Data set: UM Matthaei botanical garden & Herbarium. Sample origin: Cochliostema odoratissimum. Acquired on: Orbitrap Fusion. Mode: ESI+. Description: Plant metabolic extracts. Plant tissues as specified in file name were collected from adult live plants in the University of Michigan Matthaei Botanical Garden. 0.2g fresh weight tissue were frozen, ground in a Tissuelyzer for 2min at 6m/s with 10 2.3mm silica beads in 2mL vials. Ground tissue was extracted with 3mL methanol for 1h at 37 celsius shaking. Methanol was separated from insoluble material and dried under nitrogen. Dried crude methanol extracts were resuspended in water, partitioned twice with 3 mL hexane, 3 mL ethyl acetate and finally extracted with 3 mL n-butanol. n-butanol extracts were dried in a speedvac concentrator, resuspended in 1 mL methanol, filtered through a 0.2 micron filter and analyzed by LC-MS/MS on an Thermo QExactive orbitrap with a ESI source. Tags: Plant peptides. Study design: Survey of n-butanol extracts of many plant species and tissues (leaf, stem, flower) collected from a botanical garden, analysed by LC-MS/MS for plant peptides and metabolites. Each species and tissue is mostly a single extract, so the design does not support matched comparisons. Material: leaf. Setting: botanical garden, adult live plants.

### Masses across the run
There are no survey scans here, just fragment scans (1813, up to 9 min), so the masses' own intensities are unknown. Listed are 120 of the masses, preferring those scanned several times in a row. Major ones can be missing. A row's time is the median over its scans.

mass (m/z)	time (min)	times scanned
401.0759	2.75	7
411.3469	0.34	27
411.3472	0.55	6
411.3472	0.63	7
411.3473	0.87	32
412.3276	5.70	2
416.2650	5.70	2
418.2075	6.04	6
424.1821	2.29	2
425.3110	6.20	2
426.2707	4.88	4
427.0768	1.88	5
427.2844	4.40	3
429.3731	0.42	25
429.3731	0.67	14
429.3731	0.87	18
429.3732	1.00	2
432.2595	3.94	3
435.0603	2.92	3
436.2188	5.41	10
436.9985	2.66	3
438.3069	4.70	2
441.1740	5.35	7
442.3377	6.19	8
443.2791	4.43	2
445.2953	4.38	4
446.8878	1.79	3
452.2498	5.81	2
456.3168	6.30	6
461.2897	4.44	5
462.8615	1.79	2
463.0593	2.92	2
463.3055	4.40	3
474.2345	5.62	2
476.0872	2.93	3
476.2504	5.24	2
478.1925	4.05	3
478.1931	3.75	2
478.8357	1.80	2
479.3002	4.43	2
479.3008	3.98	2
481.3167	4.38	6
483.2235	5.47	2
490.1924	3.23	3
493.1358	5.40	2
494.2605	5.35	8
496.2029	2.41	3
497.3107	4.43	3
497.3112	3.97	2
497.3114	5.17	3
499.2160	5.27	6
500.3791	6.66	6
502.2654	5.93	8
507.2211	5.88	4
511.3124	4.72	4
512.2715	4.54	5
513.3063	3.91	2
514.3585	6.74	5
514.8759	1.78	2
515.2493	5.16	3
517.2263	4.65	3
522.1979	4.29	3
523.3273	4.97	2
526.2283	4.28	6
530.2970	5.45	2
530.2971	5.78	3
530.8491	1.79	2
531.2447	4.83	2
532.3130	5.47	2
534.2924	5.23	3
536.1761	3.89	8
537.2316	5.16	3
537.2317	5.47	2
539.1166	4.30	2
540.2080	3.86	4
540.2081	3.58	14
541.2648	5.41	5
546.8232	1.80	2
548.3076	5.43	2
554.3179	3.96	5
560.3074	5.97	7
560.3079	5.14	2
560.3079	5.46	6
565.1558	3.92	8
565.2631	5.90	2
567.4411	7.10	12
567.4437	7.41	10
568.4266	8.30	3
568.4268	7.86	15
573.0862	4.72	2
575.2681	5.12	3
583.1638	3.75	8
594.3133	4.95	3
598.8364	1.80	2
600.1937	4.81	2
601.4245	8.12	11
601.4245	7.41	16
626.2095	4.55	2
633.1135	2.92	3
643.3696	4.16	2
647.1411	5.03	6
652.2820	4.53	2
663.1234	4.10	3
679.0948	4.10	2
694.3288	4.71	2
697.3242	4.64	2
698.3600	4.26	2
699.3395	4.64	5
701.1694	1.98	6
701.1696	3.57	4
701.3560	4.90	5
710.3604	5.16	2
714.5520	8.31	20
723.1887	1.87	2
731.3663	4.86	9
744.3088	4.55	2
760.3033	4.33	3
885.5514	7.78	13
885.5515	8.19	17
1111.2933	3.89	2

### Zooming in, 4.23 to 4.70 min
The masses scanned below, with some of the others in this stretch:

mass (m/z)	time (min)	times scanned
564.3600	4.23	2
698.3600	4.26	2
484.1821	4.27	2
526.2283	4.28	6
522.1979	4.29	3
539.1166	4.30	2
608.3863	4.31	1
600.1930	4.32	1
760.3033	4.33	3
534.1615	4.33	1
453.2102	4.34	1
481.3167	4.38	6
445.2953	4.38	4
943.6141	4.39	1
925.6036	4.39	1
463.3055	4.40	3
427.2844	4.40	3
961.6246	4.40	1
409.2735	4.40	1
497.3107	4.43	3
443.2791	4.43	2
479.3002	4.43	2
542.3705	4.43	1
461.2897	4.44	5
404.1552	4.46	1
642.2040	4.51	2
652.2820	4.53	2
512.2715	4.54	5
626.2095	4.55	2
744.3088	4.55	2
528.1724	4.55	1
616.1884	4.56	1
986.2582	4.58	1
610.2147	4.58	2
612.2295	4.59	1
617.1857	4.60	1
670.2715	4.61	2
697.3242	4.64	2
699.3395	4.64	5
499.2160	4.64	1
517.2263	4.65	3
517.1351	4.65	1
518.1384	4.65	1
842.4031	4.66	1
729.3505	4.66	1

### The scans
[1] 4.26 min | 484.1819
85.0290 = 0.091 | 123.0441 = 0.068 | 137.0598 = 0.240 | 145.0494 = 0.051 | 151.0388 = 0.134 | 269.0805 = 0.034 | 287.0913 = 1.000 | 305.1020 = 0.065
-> Assigned ions: 305.1020 C16H17O6+, 287.0913 C16H15O5+, 151.0388 C8H7O3+, 137.0598 C8H9O2+, 123.0441 C7H7O2+, 85.0290 C4H5O2+. Likely formula C22H26O11 ([M+NH4]+, ion C22H30NO11+). Estimated probability 0.97.

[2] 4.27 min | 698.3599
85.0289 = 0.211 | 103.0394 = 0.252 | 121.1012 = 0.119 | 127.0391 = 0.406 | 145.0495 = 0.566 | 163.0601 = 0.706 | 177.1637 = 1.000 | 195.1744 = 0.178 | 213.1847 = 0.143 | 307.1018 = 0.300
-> Peaks explained: 307.1018 C12H19O9+, 177.1637 C13H21+, 163.0601 C6H11O5+, 145.0495 C6H9O4+, 127.0391 C6H7O3+, 103.0394 C4H7O3+. Likely formula C31H52O16 ([M+NH4]+, ion C31H56NO16+). Estimated probability 0.98.

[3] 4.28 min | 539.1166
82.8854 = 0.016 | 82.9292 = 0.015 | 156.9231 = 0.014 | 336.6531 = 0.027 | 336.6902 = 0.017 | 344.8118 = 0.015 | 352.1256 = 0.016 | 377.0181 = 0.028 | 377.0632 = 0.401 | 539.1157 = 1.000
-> Mass differences fit C6H10O5 to 377.0632. Ion formula probably C25H24NaO12+. Estimated probability 0.79.

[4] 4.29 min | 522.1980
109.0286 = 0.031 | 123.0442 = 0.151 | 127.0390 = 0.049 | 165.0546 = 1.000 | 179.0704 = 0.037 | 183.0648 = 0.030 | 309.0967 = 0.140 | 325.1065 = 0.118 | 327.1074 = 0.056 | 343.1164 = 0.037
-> Assigned product ions: 327.1074 C15H19O8+, 325.1065 C19H17O5+, 309.0967 C15H17O7+, 165.0546 C9H9O3+, 127.0390 C6H7O3+, 123.0442 C7H7O2+. Likely formula C25H28O11 ([M+NH4]+, ion C25H32NO11+). Estimated probability 0.97.

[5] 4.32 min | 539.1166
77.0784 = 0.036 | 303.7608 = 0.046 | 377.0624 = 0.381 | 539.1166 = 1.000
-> Mass differences fit C6H10O5 to 377.0624. Ion formula probably C25H24NaO12+. Estimated probability 0.87.

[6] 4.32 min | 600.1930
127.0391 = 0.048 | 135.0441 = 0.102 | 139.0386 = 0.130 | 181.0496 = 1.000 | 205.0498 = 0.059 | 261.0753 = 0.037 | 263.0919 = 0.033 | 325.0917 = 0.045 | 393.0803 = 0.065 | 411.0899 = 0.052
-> Peaks explained: 393.0803 C18H17O10+, 181.0496 C9H9O4+, 139.0386 C7H7O3+, 135.0441 C8H7O2+. Ion formula probably C26H34NO15+. Estimated probability 0.82.

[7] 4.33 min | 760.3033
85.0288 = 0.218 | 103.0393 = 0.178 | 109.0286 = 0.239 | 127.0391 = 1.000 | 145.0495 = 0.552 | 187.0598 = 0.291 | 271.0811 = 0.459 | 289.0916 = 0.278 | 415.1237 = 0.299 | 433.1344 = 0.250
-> Fragment formulas: 145.0495 C6H9O4+, 127.0391 C6H7O3+. Likely formula C34H46O18 ([M+NH4]+, ion C34H50NO18+). Estimated probability 0.97.

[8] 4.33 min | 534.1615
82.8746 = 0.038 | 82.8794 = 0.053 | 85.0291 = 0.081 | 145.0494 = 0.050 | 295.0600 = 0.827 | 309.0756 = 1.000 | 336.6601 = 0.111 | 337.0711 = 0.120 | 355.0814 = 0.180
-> Assigned product ions: 355.0814 C19H15O7+, 337.0711 C19H13O6+, 309.0756 C18H13O5+, 295.0600 C17H11O5+, 145.0494 C6H9O4+, 85.0291 C4H5O2+. Ion formula probably C25H28NO12+. Estimated probability 0.87.

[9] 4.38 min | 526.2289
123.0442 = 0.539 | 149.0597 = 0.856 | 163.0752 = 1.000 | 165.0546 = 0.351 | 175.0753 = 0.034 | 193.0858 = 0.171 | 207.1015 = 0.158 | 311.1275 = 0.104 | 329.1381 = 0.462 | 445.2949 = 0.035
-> Peaks explained: 329.1381 C19H21O5+, 163.0752 C10H11O2+, 149.0597 C9H9O2+, 123.0442 C7H7O2+. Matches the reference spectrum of Hirsutanonol5-O-glucoside. Formula C25H32O11, ion [M+NH4]+, structure O=C(CCc1ccc(O)c(O)c1)CC(CCc1ccc(O)c(O)c1)OC1OC(CO)C(O)C(O)C1O. Stereochemistry is not determined.

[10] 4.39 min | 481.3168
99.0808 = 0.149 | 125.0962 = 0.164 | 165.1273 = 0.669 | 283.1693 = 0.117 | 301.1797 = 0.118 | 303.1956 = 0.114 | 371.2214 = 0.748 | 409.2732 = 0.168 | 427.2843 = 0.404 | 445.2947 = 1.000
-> Peaks explained: 445.2947 C27H41O5+, 427.2843 C27H39O4+, 409.2732 C27H37O3+, 165.1273 C11H17O+, 125.0962 C8H13O+, 99.0808 C6H11O+. [M+H]+ of Ecdysterone (C27H44O7); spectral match. CC(C)(O)CCC(O)C(C)(O)C1CCC2(O)C3=CC(=O)C4CC(O)C(O)CC4(C)C3CCC12C Alternative with the same formula: CC(C)(O)CCC(O)C(C)(O)C1CCC2(O)C3=C(CCC12C)C1(C)CC(O)C(O)CC1C(=O)C3. Class: Steroids and steroid derivatives.

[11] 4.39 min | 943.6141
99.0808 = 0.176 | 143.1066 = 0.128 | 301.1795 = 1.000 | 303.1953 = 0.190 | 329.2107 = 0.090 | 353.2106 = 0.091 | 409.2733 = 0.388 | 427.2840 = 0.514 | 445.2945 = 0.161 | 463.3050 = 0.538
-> Ion formula probably C54H87O13+. Another ion of the same compound would help confirm this. Estimated probability 0.83.

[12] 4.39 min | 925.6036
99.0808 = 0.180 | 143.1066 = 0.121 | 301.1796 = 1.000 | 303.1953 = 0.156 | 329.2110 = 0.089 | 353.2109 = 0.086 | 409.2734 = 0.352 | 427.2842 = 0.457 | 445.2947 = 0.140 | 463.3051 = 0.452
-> Assigned ions: 463.3051 C27H43O6+, 427.2842 C27H39O4+, 409.2734 C27H37O3+, 301.1796 C19H25O3+. Composition C54H85O12+; not identified further. Estimated probability 0.98.
Possible structures for C27H42O6 [2M+H]+ (probability): CC(C)(O)CCC(O)C(C)(O)C1CCC2C3=CC(=O)C4CC(O)C(O)CC4(C)C3=CCC21C (0.19); shidasterone, CC1(C)CCC(C(C)(O)C2CCC3(O)C4=CC(=O)C5CC(O)C(O)CC5(C)C4CCC23C)O1 (0.09); CC(C)(O)CCC(O)C(C)(O)C1CCC2(O)C3=CC(=O)C4CC=C(O)CC4(C)C3CCC12C (0.07); not listed (0.65)

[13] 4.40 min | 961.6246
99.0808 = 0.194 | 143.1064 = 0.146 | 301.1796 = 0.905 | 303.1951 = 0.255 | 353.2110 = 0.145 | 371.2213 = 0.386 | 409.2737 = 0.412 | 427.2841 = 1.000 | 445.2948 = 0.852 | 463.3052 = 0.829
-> Comes out with scan 10, and together they fit one molecule, C27H44O7, as [M+H]+ there and [2M+H]+ here. That would make the ion C54H89O14+.

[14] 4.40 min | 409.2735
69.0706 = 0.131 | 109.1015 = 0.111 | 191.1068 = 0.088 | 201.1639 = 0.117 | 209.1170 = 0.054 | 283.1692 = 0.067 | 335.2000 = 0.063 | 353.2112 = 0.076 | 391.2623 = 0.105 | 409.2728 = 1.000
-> Fragment formulas: 201.1639 C15H21+, 69.0706 C5H9+. Composition C27H37O3+; not identified further. Estimated probability 0.99.

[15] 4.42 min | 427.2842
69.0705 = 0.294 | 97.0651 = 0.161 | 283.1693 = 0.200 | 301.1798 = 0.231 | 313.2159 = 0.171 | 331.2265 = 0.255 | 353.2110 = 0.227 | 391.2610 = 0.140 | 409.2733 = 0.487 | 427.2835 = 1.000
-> Fragments: 409.2733 C27H37O3+, 331.2265 C21H31O3+, 301.1798 C19H25O3+, 69.0705 C5H9+. Level 3: related to the [M+H-2H2O]+ ion of Ecdysterone, CC(C)(O)CCC(O)C(C)(O)C1CCC2(O)C3=C(CCC12C)C1(C)CC(O)C(O)CC1C(=O)C3, with -H2O (-18.0106 Da). (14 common, 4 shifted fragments) That gives C27H39O4+. The link is tentative.

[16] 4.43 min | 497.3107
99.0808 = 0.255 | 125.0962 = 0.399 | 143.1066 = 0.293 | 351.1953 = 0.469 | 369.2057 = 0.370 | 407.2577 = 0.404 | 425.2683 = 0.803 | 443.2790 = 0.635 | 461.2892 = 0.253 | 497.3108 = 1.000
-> Fragment formulas: 443.2790 C27H39O5+, 425.2683 C27H37O4+. Composition C27H45O8+; not identified further. Estimated probability 0.99. Class: Steroids and steroid derivatives.

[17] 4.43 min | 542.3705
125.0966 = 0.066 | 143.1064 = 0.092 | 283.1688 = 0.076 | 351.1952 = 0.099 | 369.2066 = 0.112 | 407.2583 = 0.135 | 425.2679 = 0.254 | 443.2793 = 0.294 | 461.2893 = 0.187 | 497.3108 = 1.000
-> Mass differences fit C2H7N to 497.3108. Small ions: 125.0966 C8H13O+.

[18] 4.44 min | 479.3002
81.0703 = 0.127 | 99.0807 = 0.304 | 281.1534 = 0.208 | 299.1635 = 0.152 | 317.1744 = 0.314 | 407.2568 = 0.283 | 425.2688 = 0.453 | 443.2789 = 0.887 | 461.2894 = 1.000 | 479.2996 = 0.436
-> Fragment formulas: 461.2894 C27H41O6+, 443.2789 C27H39O5+. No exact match. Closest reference: Ecdysterone, CC(C)(O)CCC(O)C(C)(O)C1CCC2(O)C3=C(CCC12C)C1(C)CC(O)C(O)CC1C(=O)C3 ([M+H]+ 481.3160), shifted by -2.0157 (-H2). (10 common, 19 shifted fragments) Ion C27H43O7+, neutral C27H42O7. The link is tentative.

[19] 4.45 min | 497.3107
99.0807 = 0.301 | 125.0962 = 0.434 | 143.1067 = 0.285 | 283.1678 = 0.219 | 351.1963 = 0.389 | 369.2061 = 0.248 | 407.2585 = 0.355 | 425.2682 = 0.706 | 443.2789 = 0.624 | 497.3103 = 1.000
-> Mass differences fit 3 H2O to 443.2789. Assigned product ions: 443.2789 C27H39O5+, 425.2682 C27H37O4+, 407.2585 C27H35O3+, 125.0962 C8H13O+. Likely formula C27H44O8 ([M+H]+, ion C27H45O8+). Estimated probability 0.88. Class: Steroids and steroid derivatives.
Possible structures for C27H44O8 [M+H]+ (probability): Turkesterone, CC(C)(O)CCC(O)C(C)(O)C1CCC2(O)C3=CC(=O)C4CC(O)C(O)CC4(C)C3C(O)CC12C (0.10); CC(C)(O)CCC(O)C(C)(O)C1CCC2(O)C3=CC(=O)C4(O)CC(O)C(O)CC4(C)C3CCC12C (0.06); not listed (0.84)

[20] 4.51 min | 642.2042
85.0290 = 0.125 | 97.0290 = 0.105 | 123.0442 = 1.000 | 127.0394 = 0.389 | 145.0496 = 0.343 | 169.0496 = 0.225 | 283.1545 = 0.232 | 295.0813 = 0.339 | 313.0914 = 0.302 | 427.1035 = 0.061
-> Peaks explained: 145.0496 C6H9O4+, 127.0394 C6H7O3+, 123.0442 C7H7O2+. Likely formula C28H32O16 ([M+NH4]+, ion C28H36NO16+). Estimated probability 0.87.

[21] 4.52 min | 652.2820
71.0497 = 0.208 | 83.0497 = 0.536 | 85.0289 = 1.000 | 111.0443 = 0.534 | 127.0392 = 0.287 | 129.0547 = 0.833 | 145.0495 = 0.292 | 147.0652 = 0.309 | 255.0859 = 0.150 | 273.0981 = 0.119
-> Fragment formulas: 129.0547 C6H9O3+, 85.0289 C4H5O2+, 83.0497 C5H7O+. Likely formula C28H42O16 ([M+NH4]+, ion C28H46NO16+). Estimated probability 0.99.

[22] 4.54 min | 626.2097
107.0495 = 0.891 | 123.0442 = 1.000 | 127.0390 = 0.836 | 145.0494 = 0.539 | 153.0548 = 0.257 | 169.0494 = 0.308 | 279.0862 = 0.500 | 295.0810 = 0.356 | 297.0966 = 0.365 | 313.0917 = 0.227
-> Peaks explained: 127.0390 C6H7O3+, 123.0442 C7H7O2+, 107.0495 C7H7O+. Likely formula C28H32O15 ([M+NH4]+, ion C28H36NO15+). Estimated probability 0.90.

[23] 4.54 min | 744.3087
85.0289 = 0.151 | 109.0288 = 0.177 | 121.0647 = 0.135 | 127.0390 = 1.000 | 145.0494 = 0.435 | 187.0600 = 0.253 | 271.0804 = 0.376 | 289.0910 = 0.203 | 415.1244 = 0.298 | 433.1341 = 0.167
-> Assigned ions: 271.0804 C12H15O7+, 145.0494 C6H9O4+, 127.0390 C6H7O3+. Likely formula C34H46O17 ([M+NH4]+, ion C34H50NO17+). Estimated probability 0.95. Class: Saccharolipids.
Possible structures for C34H46O17 [M+NH4]+ (probability): CC(O)(CC(=O)OCC1OC(OCCc2ccc(O)cc2)C(O)C(O)C1O)CC(=O)OCC1OC(OCCc2ccc(O)cc2)C(O)C(O)C1O (in silico) (0.10); not listed (0.90)

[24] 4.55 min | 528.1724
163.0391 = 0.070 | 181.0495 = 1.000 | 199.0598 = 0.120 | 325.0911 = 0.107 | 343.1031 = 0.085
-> Mass differences fit C8H13NO5 to 325.0911. Assigned ions: 325.0911 C15H17O8+, 199.0598 C9H11O5+, 181.0495 C9H9O4+. [M+NH4]+ of C23H26O13; a weak lead is COc1cc(C(=O)O)ccc1OC1OC(COC(=O)c2cc(OC)c(O)c(OC)c2)C(O)C(O)C1O or something close to it. Estimated probability 0.52.
Possible structures for C23H26O13 [M+NH4]+ (probability): COc1cc(C(=O)O)ccc1OC1OC(COC(=O)c2cc(OC)c(O)c(OC)c2)C(O)C(O)C1O (0.21); COc1cc(C(=O)O)ccc1OC1OC(CO)C(O)C(O)C1OC(=O)c1cc(OC)c(O)c(OC)c1 (0.06); not listed (0.73)

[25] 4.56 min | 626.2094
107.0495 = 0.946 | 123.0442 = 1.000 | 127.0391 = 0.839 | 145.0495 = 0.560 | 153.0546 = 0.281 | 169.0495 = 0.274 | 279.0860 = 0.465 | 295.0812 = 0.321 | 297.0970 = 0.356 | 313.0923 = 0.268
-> Assigned ions: 127.0391 C6H7O3+, 123.0442 C7H7O2+, 107.0495 C7H7O+. Likely formula C28H32O15 ([M+NH4]+, ion C28H36NO15+). Estimated probability 0.90.

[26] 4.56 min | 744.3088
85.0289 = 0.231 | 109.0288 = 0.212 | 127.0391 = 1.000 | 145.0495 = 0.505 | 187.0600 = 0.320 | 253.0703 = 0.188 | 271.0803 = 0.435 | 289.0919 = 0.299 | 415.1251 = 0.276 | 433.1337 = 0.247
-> Fragment formulas: 271.0803 C12H15O7+, 187.0600 C8H11O5+, 145.0495 C6H9O4+, 127.0391 C6H7O3+. Likely formula C34H46O17 ([M+NH4]+, ion C34H50NO17+). Estimated probability 0.95.
Possible structures for C34H46O17 [M+NH4]+ (probability): CC(O)(CC(=O)OCC1OC(OCCc2ccc(O)cc2)C(O)C(O)C1O)CC(=O)OCC1OC(OCCc2ccc(O)cc2)C(O)C(O)C1O (in silico) (0.10); not listed (0.90)

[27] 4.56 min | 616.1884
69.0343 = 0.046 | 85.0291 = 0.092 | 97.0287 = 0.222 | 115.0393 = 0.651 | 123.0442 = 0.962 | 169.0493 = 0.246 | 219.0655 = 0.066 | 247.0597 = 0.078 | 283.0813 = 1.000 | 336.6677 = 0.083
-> Assigned product ions: 283.0813 C13H15O7+, 123.0442 C7H7O2+, 115.0393 C5H7O3+. Ion formula probably C26H34NO16+. Estimated probability 0.67.

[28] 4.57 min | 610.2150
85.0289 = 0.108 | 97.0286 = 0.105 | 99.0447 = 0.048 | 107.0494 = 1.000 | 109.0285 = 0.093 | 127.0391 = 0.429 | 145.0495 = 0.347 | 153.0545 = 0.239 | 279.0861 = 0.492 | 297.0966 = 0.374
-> Assigned ions: 297.0966 C14H17O7+, 279.0861 C14H15O6+, 127.0391 C6H7O3+, 107.0494 C7H7O+. Ion formula probably C28H36NO14+. Estimated probability 0.70.

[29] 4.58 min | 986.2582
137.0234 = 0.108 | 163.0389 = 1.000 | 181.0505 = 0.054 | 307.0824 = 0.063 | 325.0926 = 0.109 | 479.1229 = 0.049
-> Ion formula probably C45H48NO24+. Estimated probability 0.78.

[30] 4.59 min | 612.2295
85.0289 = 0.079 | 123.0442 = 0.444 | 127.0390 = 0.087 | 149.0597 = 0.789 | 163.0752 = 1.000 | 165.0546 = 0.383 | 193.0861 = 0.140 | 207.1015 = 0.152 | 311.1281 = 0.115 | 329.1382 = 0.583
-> Fragment formulas: 329.1382 C19H21O5+, 163.0752 C10H11O2+, 149.0597 C9H9O2+. Likely formula C28H34O14 ([M+NH4]+, ion C28H38NO14+). Estimated probability 0.99. Class: Diarylheptanoids.
Possible structures for C28H34O14 [M+NH4]+ (probability): O=C(O)CC(=O)OCC1OC(OC(CCc2ccc(O)c(O)c2)CC(=O)CCc2ccc(O)c(O)c2)C(O)C(O)C1O (in silico) (0.24); not listed (0.76)

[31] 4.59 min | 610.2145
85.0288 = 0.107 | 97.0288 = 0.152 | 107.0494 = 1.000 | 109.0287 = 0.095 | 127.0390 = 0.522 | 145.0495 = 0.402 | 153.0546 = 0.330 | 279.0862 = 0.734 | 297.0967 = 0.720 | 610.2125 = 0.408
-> Peaks explained: 279.0862 C14H15O6+, 107.0494 C7H7O+. Ion formula probably C28H36NO14+. Estimated probability 0.70.

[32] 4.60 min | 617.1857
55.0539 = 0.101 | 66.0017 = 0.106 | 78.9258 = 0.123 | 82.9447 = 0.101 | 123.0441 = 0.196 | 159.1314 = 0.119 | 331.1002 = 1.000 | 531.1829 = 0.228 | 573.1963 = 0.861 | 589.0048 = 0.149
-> Appears at about the same time as scan 30, and the two masses fit one molecule, C28H34O14, as [M+NH4]+ there and [M+Na]+ here. The ion is then C28H34NaO14+.

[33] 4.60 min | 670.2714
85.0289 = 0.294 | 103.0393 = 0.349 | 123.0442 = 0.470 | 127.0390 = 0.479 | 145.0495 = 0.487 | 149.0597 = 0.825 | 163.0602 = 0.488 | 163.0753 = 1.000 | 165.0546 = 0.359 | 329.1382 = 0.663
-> Assigned ions: 329.1382 C19H21O5+, 163.0753 C10H11O2+, 149.0597 C9H9O2+. Likely formula C31H40O15 ([M+NH4]+, ion C31H44NO15+). Estimated probability 0.99. Class: Saccharolipids.
Possible structures for C31H40O15 [M+NH4]+ (probability): CC(O)(CC(=O)O)CC(=O)OCC1OC(OC(CCc2ccc(O)c(O)c2)CC(=O)CCc2ccc(O)c(O)c2)C(O)C(O)C1O (in silico) (0.15); not listed (0.85)

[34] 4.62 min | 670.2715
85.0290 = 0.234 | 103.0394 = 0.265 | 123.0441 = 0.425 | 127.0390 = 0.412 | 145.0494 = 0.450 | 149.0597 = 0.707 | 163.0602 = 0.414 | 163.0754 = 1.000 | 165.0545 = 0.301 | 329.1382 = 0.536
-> Assigned product ions: 329.1382 C19H21O5+, 163.0754 C10H11O2+, 149.0597 C9H9O2+, 145.0494 C6H9O4+. Likely formula C31H40O15 ([M+NH4]+, ion C31H44NO15+). Estimated probability 0.99. Class: Saccharolipids.
Possible structures for C31H40O15 [M+NH4]+ (probability): CC(O)(CC(=O)O)CC(=O)OCC1OC(OC(CCc2ccc(O)c(O)c2)CC(=O)CCc2ccc(O)c(O)c2)C(O)C(O)C1O (in silico) (0.15); not listed (0.85)

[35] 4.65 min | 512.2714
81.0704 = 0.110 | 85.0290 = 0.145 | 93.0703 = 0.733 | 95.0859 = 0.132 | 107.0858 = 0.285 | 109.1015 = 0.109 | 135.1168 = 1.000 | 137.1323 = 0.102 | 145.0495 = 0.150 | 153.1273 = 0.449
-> Fragments: 135.1168 C10H15+, 93.0703 C7H9+. Likely formula C22H38O12 ([M+NH4]+, ion C22H42NO12+). Estimated probability 0.98. Class: Prenol lipids.

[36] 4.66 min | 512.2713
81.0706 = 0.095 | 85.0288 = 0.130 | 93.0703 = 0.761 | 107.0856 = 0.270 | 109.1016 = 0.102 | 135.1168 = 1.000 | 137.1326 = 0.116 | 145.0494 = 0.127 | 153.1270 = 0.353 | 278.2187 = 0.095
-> Peaks explained: 153.1270 C10H17O+, 135.1168 C10H15+, 93.0703 C7H9+. Likely formula C22H38O12 ([M+NH4]+, ion C22H42NO12+). Estimated probability 0.97. Class: Prenol lipids.

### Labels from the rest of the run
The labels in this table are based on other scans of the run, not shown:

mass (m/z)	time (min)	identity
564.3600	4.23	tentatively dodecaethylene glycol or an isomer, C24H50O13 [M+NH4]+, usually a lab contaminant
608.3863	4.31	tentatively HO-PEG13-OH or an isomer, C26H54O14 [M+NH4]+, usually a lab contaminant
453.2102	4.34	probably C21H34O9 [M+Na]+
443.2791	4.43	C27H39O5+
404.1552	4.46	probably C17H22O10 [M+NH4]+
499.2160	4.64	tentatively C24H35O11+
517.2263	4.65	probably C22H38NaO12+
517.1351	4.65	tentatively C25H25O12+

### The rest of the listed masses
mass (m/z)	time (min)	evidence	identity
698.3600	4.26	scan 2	probably C31H52O16 [M+NH4]+
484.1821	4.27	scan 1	probably C22H26O11 [M+NH4]+
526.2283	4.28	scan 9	putatively Hirsutanonol5-O-glucoside or an isomer, C25H32O11 [M+NH4]+
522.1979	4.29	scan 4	probably C25H28O11 [M+NH4]+
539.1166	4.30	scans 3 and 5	tentatively C25H24NaO12+
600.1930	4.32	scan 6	tentatively C26H34NO15+
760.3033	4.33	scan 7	probably C34H46O18 [M+NH4]+
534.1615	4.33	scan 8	tentatively C25H28NO12+
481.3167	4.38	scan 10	putatively Ecdysterone or an isomer, C27H44O7 [M+H]+
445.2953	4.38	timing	probably [M+H-2H2O]+ of the molecule that gives 481.3167 (putatively Ecdysterone or an isomer)
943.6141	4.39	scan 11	tentatively C54H87O13+
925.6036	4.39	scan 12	C54H85O12+
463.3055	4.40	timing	probably [M+H-H2O]+ of the molecule that gives 481.3167 (putatively Ecdysterone or an isomer)
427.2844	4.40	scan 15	C27H39O4+
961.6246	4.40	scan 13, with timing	probably [2M+H]+ of the molecule that gives 481.3167 (putatively Ecdysterone or an isomer)
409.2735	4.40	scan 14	C27H37O3+
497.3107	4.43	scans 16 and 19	probably C27H44O8 [M+H]+
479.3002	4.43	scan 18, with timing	probably [M+H-H2O]+ of the molecule that gives 497.3107 (C27H44O8)
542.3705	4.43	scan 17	unlabelled
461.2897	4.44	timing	probably [M+H-2H2O]+ of the molecule that gives 497.3107 (C27H44O8)
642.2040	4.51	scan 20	probably C28H32O16 [M+NH4]+
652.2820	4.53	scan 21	probably C28H42O16 [M+NH4]+
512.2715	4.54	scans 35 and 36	probably C22H38O12 [M+NH4]+
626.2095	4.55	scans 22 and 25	probably C28H32O15 [M+NH4]+
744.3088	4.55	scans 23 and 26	probably C34H46O17 [M+NH4]+
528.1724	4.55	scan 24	tentatively COc1cc(C(=O)O)ccc1OC1OC(COC(=O)c2cc(OC)c(O)c(OC)c2)C(O)C(O)C1O or an isomer, C23H26O13 [M+NH4]+
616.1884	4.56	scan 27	tentatively C26H34NO16+
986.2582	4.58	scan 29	tentatively C45H48NO24+
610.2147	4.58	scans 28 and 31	tentatively C28H36NO14+
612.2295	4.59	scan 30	probably C28H34O14 [M+NH4]+
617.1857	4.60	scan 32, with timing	probably [M+Na]+ of the molecule that gives 612.2295 (C28H34O14)
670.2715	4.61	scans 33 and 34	probably C31H40O15 [M+NH4]+
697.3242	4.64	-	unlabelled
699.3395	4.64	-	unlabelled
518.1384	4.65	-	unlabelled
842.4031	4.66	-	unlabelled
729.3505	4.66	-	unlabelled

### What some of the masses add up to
- At 4.38 min, 4 masses probably come from one molecule, putatively Ecdysterone or an isomer (C27H44O7): 481.3167 [M+H]+, 463.3055 [M+H-H2O]+, 445.2953 [M+H-2H2O]+ and 961.6246 [2M+H]+.
- At 4.43 min, 3 masses probably come from one molecule, C27H44O8: 497.3107 [M+H]+, 479.3002 [M+H-H2O]+ and 461.2897 [M+H-2H2O]+.
- At 4.59 min, 2 masses probably come from one molecule, C28H34O14: 612.2295 [M+NH4]+ and 617.1857 [M+Na]+.